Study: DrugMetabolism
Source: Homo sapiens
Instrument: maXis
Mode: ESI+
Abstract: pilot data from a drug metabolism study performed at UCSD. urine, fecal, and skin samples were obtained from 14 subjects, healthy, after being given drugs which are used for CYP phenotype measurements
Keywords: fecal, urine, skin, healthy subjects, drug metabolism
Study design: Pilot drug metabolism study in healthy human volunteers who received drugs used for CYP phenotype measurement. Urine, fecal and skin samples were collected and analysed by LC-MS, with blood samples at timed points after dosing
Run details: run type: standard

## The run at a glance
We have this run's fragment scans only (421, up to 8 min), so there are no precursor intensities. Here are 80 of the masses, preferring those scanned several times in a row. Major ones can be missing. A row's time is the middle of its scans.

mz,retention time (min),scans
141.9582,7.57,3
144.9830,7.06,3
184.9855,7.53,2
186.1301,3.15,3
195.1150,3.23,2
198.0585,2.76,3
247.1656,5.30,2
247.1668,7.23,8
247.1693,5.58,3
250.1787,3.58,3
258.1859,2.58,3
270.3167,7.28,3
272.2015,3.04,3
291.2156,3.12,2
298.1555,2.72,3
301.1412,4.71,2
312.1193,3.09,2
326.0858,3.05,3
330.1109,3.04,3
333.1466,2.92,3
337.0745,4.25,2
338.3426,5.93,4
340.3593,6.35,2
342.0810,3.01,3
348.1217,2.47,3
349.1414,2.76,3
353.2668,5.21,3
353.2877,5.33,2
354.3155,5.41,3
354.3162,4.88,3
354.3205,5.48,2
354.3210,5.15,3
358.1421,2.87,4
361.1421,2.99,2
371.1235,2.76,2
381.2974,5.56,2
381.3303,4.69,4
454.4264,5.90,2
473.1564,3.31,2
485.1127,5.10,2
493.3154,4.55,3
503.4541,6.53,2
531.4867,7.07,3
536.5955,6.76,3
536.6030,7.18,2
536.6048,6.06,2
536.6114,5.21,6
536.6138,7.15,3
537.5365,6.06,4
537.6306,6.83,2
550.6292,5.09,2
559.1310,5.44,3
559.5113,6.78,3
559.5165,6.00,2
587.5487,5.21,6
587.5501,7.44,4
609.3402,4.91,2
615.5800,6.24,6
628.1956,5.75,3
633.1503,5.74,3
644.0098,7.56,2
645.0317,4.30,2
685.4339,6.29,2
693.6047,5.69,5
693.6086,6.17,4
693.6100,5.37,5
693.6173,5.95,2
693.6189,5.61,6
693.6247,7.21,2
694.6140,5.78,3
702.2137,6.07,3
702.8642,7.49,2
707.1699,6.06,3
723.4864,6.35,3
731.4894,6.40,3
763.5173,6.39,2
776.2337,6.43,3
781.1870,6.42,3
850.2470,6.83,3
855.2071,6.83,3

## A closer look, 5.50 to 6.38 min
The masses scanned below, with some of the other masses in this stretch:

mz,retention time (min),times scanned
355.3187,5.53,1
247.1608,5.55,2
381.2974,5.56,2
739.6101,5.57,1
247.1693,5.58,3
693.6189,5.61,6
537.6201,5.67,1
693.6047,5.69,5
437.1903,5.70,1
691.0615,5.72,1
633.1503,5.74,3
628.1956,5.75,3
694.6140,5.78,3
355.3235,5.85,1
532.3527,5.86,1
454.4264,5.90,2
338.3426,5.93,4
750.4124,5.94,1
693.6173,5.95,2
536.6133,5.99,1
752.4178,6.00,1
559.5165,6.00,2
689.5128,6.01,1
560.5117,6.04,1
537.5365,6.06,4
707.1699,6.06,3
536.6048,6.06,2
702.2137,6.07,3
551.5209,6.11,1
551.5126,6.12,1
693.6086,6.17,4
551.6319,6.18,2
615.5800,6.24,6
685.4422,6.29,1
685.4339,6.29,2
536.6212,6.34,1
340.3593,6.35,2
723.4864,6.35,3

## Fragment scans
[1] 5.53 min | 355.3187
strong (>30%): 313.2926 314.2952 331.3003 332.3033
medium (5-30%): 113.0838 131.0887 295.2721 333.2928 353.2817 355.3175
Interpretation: No formula scored well. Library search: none.

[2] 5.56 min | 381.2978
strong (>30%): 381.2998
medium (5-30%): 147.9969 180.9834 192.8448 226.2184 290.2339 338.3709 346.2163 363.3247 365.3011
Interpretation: Ion formula C21H42NaO4+; adduct and structure open. This ion alone may not settle the call.

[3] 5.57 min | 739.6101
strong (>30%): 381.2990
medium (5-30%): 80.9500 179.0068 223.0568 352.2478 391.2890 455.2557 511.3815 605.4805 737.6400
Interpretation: Ion formula C42H84NaO8+; adduct and structure open. A better scan would help confirm this. Confidence 0.92.

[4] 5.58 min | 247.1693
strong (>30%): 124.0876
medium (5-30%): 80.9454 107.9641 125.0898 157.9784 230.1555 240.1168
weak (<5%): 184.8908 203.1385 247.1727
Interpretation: Tentative composition C16H23O2+. A better scan would help confirm this. Confidence 0.76.

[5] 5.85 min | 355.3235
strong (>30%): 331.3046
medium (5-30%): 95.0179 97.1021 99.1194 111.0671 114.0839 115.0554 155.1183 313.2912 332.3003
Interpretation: Small ions: 97.1021 C7H13+. No formula scored well. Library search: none.

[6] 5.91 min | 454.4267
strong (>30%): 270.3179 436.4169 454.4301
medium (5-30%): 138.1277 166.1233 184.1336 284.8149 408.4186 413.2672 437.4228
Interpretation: [M+H]+ of C28H55NO3; a weak lead is 10-(octadecylamino)-10-oxodecanoic acid, CCCCCCCCCCCCCCCCCCNC(=O)CCCCCCCCC(=O)O or something close to it. Confidence 0.61. Class: Fatty Acyls.
Peak assignments:
  138.1277 = C9H16N+
  166.1233 = C10H16NO+
  184.1336 = C10H18NO2+
  408.4186 = C27H54NO+ (CH2O2 lost)
  436.4169 = C28H54NO2+ (H2O lost)

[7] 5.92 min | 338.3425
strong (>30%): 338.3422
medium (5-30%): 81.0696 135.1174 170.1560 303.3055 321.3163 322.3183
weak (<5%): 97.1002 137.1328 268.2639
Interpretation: A weak lead: FA 22:1 amide, C22H43NO, [M+H]+. Confidence 0.57.
Peak assignments:
  81.0696 = C6H9+
  97.1002 = C7H13+
  135.1174 = C10H15+
  137.1328 = C10H17+
  268.2639 = C17H34NO+ (C5H10 lost)
  303.3055 = C22H39+ (H2O + NH3 lost)
  321.3163 = C22H41O+ (NH3 lost)
  338.3422 = C22H44NO+ precursor

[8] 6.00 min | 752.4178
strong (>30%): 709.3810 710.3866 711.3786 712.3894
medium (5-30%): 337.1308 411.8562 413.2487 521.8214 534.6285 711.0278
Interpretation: Formula candidates: C39H62NO13+, score 0.08. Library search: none.

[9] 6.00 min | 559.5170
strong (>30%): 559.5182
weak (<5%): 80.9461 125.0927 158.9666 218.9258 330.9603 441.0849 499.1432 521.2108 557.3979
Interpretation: Ion formula C34H68N2NaO2+; adduct and structure open. This ion alone may not settle the call.

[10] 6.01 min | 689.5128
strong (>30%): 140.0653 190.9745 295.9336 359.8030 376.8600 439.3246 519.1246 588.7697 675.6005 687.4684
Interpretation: Tentative composition C36H74NaO10+. This ion alone may not settle the call. Some main peaks are unassigned, so the spectrum may be mixed.

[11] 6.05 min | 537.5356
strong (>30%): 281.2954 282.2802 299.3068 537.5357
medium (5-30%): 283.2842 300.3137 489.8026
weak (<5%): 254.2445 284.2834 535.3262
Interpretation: [M+H]+ of C34H68N2O2; a weak lead is N-[2-(hexadecanoylamino)ethyl]hexadecanamide, CCCCCCCCCCCCCCCC(=O)NCCNC(=O)CCCCCCCCCCCCCCC or something close to it. Confidence 0.66.
Peak assignments:
  281.2954 = C18H37N2+
  282.2802 = C18H36NO+
  299.3068 = C18H39N2O+
  537.5357 = C34H69N2O2+ precursor

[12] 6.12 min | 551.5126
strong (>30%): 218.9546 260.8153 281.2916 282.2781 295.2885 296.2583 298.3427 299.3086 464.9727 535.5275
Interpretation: Formula candidates: C34H67N2O3+, score 0.20. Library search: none.

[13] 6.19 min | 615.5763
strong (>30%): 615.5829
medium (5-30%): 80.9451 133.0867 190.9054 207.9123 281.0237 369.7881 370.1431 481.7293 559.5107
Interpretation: Tentative composition C38H76N2NaO2+. This ion alone may not settle the call.

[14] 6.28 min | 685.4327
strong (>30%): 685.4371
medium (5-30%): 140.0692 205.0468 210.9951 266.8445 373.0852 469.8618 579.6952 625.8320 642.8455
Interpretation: Ion formula C42H63NaO4P+; adduct and structure open. This ion alone may not settle the call.

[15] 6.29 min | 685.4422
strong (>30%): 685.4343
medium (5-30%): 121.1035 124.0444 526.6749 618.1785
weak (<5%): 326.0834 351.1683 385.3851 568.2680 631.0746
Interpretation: Tentative composition C42H63NaO4P+. This ion alone may not settle the call.

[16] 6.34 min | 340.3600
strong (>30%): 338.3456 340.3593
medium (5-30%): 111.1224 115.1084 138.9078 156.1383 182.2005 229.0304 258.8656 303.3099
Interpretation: Tentative composition C22H46NO+. A better scan would help confirm this.

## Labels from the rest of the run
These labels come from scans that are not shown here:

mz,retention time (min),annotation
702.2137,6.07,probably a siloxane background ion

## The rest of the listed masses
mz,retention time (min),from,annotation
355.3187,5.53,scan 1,unassigned
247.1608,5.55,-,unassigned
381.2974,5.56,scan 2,probably C21H42NaO4+
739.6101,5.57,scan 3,probably C42H84NaO8+
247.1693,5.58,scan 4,tentatively C16H23O2+
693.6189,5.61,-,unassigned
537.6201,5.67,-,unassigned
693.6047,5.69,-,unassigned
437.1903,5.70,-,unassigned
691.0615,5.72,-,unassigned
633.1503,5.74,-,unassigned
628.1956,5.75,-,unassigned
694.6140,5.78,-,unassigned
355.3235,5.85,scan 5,unassigned
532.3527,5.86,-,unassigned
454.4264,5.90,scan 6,"tentatively 10-(octadecylamino)-10-oxodecanoic acid or an isomer, C28H55NO3 [M+H]+, usually a lab contaminant"
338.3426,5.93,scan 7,"tentatively FA 22:1 amide, C22H43NO [M+H]+, usually a lab contaminant"
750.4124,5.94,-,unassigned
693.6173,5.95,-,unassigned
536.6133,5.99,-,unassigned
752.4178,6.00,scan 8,unassigned
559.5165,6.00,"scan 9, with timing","probably [M+Na]+ of the molecule that gives 537.5365 (tentatively N-[2-(hexadecanoylamino)ethyl]hexadecanamide or an isomer), usually a lab contaminant"
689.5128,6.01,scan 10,tentatively C36H74NaO10+ (the spectrum may be mixed)
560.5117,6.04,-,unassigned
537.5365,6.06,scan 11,"tentatively N-[2-(hexadecanoylamino)ethyl]hexadecanamide or an isomer, C34H68N2O2 [M+H]+, usually a lab contaminant"
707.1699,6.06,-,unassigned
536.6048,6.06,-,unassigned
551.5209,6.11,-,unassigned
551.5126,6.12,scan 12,unassigned
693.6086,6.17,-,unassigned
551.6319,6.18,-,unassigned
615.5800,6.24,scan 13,tentatively C38H76N2NaO2+
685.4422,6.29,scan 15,tentatively C42H63NaO4P+
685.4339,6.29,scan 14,probably C42H63NaO4P+
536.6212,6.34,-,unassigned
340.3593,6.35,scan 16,tentatively C22H46NO+
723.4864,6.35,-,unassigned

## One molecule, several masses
- At 6.06 min, 2 masses probably come from one molecule, tentatively N-[2-(hexadecanoylamino)ethyl]hexadecanamide or an isomer (C34H68N2O2), usually a lab contaminant: 537.5365 [M+H]+ and 559.5165 [M+Na]+.